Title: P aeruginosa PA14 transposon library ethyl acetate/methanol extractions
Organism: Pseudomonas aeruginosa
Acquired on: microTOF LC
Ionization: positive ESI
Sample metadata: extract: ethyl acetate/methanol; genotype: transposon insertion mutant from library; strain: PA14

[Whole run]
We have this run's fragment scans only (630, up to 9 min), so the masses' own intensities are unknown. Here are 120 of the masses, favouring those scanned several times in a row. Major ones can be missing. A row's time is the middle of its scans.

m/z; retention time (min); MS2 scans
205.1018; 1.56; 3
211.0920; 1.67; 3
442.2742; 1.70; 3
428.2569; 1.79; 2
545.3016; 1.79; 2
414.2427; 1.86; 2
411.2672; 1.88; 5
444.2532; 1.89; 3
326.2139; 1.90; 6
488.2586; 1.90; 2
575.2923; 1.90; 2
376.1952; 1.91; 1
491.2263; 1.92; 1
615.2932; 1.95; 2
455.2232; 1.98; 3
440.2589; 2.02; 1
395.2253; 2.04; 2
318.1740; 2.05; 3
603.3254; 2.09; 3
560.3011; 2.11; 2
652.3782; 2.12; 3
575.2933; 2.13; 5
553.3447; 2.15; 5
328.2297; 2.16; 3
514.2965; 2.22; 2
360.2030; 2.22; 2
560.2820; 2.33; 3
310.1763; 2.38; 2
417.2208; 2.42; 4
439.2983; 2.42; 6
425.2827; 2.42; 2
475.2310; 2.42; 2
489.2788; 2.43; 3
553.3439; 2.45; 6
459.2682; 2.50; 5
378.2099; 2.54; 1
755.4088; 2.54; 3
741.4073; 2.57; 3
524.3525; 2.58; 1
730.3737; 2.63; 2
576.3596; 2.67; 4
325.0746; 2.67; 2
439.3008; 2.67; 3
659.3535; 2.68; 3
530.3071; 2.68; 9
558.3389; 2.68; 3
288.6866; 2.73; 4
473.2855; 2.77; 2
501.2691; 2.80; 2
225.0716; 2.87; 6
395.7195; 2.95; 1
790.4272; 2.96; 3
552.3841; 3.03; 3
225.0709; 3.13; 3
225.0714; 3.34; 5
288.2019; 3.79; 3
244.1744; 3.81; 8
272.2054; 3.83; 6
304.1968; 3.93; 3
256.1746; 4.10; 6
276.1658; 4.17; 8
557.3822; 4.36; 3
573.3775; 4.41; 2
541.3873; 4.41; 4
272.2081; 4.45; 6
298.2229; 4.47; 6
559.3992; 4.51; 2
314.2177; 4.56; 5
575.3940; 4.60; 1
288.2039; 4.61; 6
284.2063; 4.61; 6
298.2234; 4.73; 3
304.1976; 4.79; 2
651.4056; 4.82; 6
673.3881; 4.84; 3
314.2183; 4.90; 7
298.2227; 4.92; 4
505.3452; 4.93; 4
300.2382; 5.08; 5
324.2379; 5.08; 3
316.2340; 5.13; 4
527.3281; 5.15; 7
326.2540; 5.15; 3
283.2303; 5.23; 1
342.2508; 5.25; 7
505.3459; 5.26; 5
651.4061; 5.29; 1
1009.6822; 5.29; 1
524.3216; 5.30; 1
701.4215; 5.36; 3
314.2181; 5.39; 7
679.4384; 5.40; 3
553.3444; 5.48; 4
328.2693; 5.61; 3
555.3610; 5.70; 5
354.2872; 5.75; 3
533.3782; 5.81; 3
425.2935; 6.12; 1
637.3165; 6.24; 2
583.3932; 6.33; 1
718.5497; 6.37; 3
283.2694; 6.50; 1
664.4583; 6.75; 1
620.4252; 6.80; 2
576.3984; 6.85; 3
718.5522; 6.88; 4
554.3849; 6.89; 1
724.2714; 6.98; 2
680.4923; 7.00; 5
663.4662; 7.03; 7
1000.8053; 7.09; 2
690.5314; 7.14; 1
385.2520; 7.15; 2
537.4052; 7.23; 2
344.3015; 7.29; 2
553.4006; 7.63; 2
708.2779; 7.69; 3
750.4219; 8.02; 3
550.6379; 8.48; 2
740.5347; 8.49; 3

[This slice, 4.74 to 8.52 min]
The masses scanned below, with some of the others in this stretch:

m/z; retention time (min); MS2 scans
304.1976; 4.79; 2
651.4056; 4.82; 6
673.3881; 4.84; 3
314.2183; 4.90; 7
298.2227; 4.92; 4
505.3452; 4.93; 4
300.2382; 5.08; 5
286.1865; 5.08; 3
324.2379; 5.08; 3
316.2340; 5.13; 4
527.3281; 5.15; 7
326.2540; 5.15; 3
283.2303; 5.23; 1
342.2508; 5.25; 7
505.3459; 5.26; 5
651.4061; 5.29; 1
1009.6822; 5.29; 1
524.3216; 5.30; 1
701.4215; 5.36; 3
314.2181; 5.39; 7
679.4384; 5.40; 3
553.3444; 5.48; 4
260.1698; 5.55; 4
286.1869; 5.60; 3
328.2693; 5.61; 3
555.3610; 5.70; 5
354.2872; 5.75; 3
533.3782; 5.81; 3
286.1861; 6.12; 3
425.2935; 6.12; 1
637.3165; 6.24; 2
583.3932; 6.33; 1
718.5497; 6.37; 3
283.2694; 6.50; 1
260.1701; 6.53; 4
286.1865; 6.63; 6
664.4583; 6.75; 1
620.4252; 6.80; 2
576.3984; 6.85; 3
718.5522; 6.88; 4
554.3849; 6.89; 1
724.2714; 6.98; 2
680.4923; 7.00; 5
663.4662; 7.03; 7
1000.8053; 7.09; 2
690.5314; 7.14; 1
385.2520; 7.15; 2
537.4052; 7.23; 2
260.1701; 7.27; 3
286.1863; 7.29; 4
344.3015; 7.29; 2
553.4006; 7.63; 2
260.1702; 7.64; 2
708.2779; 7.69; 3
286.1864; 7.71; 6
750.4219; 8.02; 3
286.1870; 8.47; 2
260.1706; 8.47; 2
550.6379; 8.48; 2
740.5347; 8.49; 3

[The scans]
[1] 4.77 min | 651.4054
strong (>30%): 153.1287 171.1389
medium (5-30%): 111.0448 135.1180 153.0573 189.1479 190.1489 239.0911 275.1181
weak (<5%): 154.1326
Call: Ion formula probably C36H59O10+. A better scan would help confirm this.
Peaks: 239.0911 C12H15O5+ | 189.1479 C10H21O3+ | 171.1389 C10H19O2+ | 153.1287 C10H17O+ | 135.1180 C10H15+ | 111.0448 C6H7O2+

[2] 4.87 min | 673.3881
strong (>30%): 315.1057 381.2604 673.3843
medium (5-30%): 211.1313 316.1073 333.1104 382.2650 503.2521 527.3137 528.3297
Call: [M+Na]+ of C32H58O13; a weak lead is Rha-Rha-C10-C10, CCCCCCCC(CC(=O)O)OC(=O)CC(CCCCCCC)OC1OC(C)C(O)C(O)C1OC1OC(C)C(O)C(O)C1O or something close to it.
Peaks: 673.3843 precursor | 527.3137 C26H48NaO9+

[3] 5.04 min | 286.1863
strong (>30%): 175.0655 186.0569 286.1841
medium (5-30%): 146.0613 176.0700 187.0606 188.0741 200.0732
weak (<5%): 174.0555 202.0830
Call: Probably not a sample metabolite as such: calcium adduct ion, CaC15H29NNa+.

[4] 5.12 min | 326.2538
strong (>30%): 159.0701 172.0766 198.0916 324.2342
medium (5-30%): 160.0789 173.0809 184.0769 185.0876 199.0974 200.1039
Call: C22H32NO+; most likely C22H31NO as [M+H]+. No structure assigned.

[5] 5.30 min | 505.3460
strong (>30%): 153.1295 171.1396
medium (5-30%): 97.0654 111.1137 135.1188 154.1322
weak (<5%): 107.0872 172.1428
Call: [M+H]+ of C26H48O9; probably Rha-C10-C10, CCCCCCCC(CC(=O)O)OC(=O)CC(CCCCCCC)OC1OC(C)C(O)C(O)C1O or a near isomer. Much of the strong signal is not assigned to this ion.

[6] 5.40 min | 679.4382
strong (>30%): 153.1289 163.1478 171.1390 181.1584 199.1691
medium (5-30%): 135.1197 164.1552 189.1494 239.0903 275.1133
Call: [M+H]+ of C34H62O13; a weak lead is CCCCCCCCCC(CC(=O)O)OC(=O)CC(CCCCCCC)OC1OC(C)C(O)C(O)C1OC1OC(C)C(O)C(O)C1O or something close to it. Class: Fatty Acyls.
Peaks: 275.1133 C12H19O7+ | 239.0903 C12H15O5+ | 199.1691 C12H23O2+ | 189.1494 C10H21O3+ | 181.1584 C12H21O+ | 171.1390 C10H19O2+ | 163.1478 C12H19+ | 153.1289 C10H17O+
Ranked candidates for C34H62O13 [M+H]+: 0.16 CCCCCCCCCC(CC(=O)O)OC(=O)CC(CCCCCCC)OC1OC(C)C(O)C(O)C1OC1OC(C)C(O)C(O)C1O | 0.14 CCCCCCCCCC(CC(=O)OC(CCCCCCC)CC(=O)O)OC1OC(C)C(O)C(O)C1OC1OC(C)C(O)C(O)C1O | 0.04 CCCCCCCCCC(CC(=O)O)OC(=O)CC(CCCCCCC)OC1OC(C)C(O)C(OC2OC(C)C(O)C(O)C2O)C1O | 0.66 something else

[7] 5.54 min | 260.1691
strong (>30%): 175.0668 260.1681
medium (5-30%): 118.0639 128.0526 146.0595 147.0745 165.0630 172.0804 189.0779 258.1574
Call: Probably not a sample metabolite as such: calcium adduct ion, CaC15H26N+. A better scan would help confirm this.

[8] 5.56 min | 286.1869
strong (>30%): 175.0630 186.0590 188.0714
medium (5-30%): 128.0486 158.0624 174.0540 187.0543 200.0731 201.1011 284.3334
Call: Probably not a sample metabolite as such: calcium adduct ion, CaC17H28N+.

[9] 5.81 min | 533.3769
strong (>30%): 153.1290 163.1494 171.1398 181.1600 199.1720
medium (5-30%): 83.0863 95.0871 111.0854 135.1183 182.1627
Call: [M+H]+ of C28H52O9; a weak lead is CCCCCCCCCC(CC(=O)OC(CCCCCCC)CC(=O)O)OC1OC(C)C(O)C(O)C1O or something close to it. Class: Fatty Acyls.
Peaks: 181.1600 C12H21O+ | 171.1398 C10H19O2+ | 163.1494 C12H19+ | 153.1290 C10H17O+ | 135.1183 C10H15+ | 95.0871 C7H11+ | 83.0863 C6H11+
Ranked candidates for C28H52O9 [M+H]+: 0.26 CCCCCCCCCC(CC(=O)OC(CCCCCCC)CC(=O)O)OC1OC(C)C(O)C(O)C1O | 0.18 CCCCCCCCCC(CC(=O)O)OC(=O)CC(CCCCCCC)OC1OC(C)C(O)C(O)C1O | 0.56 something else

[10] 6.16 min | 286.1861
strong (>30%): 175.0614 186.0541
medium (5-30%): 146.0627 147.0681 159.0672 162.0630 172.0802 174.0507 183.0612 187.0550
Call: Probably not a sample metabolite as such: calcium adduct ion, CaC17H28N+. A better scan would help confirm this.

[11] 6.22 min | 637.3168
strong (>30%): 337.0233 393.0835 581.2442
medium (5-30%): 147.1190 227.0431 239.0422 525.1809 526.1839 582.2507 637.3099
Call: Ion formula probably C33H51O8P2+.
Peaks: 637.3099 precursor | 581.2442 C29H43O8P2+ (C4H8 lost) | 525.1809 C25H35O8P2+ | 393.0835 C15H23O8P2+ | 239.0422 C4H17O7P2+
Ranked candidates for C33H50O8P2 [M+H]+: 0.47 CC(C)(C)c1ccc(OP2(=O)OCC3(CO2)COP(=O)(Oc2ccc(C(C)(C)C)cc2C(C)(C)C)OC3)c(C(C)(C)C)c1 | 0.53 something else

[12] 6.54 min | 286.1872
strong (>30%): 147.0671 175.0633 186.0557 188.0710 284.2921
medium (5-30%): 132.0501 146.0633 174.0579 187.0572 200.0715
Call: Probably not a sample metabolite as such: calcium adduct ion, CaC15H29NNa+.

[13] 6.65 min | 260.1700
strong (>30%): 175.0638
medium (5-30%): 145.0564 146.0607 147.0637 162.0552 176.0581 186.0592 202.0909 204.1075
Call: Probably not a sample metabolite as such: calcium adduct ion, CaC15H26N+. A better scan would help confirm this.

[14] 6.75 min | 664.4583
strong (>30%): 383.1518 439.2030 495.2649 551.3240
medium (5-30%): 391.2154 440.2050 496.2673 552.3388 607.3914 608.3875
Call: Ion formula probably C42H64O4P+. The selected precursor is its M+1 isotope peak.

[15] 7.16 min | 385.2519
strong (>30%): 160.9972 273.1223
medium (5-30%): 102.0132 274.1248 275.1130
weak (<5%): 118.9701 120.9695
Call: C19H37N4S2+; most likely C19H36N4S2 as [M+H]+. No structure assigned.
Peaks: 273.1223 C11H21N4S2+
Ranked candidates for C19H36N4S2 [M+H]+: 0.10 6-(dioctylamino)-1H-1,3,5-triazine-2,4-dithione, CCCCCCCCN(CCCCCCCC)c1nc(=S)[nH]c(=S)[nH]1 | 0.06 6-[bis(2-ethylhexyl)amino]-1H-1,3,5-triazine-2,4-dithione, CCCCC(CC)CN(CC(CC)CCCC)c1nc(=S)[nH]c(=S)[nH]1 | 0.84 something else

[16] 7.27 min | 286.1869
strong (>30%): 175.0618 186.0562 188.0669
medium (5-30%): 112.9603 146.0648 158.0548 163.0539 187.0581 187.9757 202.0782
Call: Probably not a sample metabolite as such: calcium adduct ion, CaC17H28N+. A better scan would help confirm this.

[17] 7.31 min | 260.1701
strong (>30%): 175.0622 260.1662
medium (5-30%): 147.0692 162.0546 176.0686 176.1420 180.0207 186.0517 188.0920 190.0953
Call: Probably not a sample metabolite as such: calcium adduct ion, CaC15H26N+. A better scan would help confirm this.

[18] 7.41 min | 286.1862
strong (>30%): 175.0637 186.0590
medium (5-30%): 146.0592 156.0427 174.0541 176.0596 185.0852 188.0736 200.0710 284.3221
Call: Probably not a sample metabolite as such: calcium adduct ion, CaC15H29NNa+.

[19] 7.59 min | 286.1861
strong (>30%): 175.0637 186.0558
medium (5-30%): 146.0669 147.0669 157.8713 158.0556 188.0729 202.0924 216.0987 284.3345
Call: Probably not a sample metabolite as such: calcium adduct ion, CaC15H29NNa+.

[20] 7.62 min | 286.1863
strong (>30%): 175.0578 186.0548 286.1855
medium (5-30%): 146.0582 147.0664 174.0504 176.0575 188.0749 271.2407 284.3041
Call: Probably not a sample metabolite as such: calcium adduct ion, CaC17H28N+. A better scan would help confirm this.

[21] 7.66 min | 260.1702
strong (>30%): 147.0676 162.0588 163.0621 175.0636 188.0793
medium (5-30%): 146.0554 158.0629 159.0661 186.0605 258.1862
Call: Probably not a sample metabolite as such: calcium adduct ion, CaC15H26N+. A better scan would help confirm this.

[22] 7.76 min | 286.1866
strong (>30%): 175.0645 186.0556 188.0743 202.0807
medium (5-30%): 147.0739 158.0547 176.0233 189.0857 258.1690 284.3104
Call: Probably not a sample metabolite as such: calcium adduct ion, CaC17H28N+. A better scan would help confirm this.

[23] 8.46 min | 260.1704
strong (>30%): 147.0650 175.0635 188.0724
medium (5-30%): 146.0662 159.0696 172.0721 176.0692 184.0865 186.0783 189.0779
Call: Probably not a sample metabolite as such: calcium adduct ion, CaC15H26N+. A better scan would help confirm this.

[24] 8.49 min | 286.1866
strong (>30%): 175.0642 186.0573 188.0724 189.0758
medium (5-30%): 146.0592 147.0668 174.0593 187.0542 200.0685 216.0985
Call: Probably not a sample metabolite as such: calcium adduct ion, CaC17H28N+. A better scan would help confirm this.

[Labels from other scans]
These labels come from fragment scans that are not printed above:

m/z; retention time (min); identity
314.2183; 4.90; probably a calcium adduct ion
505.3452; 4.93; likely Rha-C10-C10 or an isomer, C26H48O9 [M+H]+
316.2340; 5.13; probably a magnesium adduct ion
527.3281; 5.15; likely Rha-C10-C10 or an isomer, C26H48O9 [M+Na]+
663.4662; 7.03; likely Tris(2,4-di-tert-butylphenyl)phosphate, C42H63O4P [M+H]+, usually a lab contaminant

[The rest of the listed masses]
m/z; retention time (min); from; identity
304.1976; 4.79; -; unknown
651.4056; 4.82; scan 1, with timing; tentatively C36H59O10+, though it may just be [M+H]+ of the molecule that gives 673.3881 (tentatively Rha-Rha-C10-C10 or an isomer)
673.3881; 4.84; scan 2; tentatively Rha-Rha-C10-C10 or an isomer, C32H58O13 [M+Na]+
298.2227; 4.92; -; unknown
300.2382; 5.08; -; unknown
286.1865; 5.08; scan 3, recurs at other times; probably a calcium adduct ion (perhaps background, or a peak's tail)
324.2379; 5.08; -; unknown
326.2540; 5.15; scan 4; probably C22H31NO [M+H]+
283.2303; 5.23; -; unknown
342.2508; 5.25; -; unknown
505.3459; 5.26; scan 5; likely Rha-C10-C10 or an isomer, C26H48O9 [M+H]+ (the spectrum may be mixed)
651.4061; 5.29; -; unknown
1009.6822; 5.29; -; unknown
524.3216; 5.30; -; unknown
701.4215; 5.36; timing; probably [M+Na]+ of the molecule that gives 679.4384 (C34H62O13)
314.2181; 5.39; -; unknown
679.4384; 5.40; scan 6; tentatively CCCCCCCCCC(CC(=O)O)OC(=O)CC(CCCCCCC)OC1OC(C)C(O)C(O)C1OC1OC(C)C(O)C(O)C1O or an isomer, C34H62O13 [M+H]+
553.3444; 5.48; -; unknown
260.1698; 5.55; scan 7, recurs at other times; probably a calcium adduct ion (perhaps background, or a peak's tail)
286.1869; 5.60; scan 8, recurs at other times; probably a calcium adduct ion (perhaps background, or a peak's tail)
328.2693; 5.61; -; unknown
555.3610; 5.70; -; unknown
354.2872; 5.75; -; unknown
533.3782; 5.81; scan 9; tentatively CCCCCCCCCC(CC(=O)OC(CCCCCCC)CC(=O)O)OC1OC(C)C(O)C(O)C1O or an isomer, C28H52O9 [M+H]+
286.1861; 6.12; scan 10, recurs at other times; probably a calcium adduct ion (perhaps background, or a peak's tail)
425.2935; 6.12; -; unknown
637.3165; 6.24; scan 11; tentatively C33H51O8P2+
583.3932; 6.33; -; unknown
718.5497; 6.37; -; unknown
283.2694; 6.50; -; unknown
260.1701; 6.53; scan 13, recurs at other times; probably a calcium adduct ion (perhaps background, or a peak's tail)
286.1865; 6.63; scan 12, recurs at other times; probably a calcium adduct ion (perhaps background, or a peak's tail)
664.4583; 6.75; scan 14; perhaps an isotope peak of C42H64O4P+
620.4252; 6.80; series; probably a PEG-type polymer or detergent, in a series with steps of C2H4O
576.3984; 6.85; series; probably a PEG-type polymer or detergent, in a series with steps of C2H4O
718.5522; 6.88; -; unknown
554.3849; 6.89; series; probably a PEG-type polymer or detergent, in a series with steps of C2H4O
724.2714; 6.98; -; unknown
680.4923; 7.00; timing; probably [M+NH4]+ of the molecule that gives 663.4662 (likely Tris(2,4-di-tert-butylphenyl)phosphate), usually a lab contaminant
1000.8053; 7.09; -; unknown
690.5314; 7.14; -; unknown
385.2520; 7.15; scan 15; probably C19H36N4S2 [M+H]+
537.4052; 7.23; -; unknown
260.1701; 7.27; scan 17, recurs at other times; probably a calcium adduct ion (perhaps background, or a peak's tail)
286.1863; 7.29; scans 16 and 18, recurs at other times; probably a calcium adduct ion (perhaps background, or a peak's tail)
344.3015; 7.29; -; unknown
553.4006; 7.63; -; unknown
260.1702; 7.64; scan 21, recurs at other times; probably a calcium adduct ion (perhaps background, or a peak's tail)
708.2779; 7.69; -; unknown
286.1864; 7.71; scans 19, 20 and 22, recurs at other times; probably a calcium adduct ion (perhaps background, or a peak's tail)
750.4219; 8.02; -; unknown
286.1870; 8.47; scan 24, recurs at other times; probably a calcium adduct ion (perhaps background, or a peak's tail)
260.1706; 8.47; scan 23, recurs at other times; probably a calcium adduct ion (perhaps background, or a peak's tail)
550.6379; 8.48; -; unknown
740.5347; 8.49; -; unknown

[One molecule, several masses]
- At 5.40 min, 2 masses probably come from one molecule, tentatively CCCCCCCCCC(CC(=O)O)OC(=O)CC(CCCCCCC)OC1OC(C)C(O)C(O)C1OC1OC(C)C(O)C(O)C1O or an isomer (C34H62O13): 679.4384 [M+H]+ and 701.4215 [M+Na]+.
- At 7.03 min, 2 masses probably come from one molecule, likely Tris(2,4-di-tert-butylphenyl)phosphate (C42H63O4P), usually a lab contaminant: 663.4662 [M+H]+ and 680.4923 [M+NH4]+.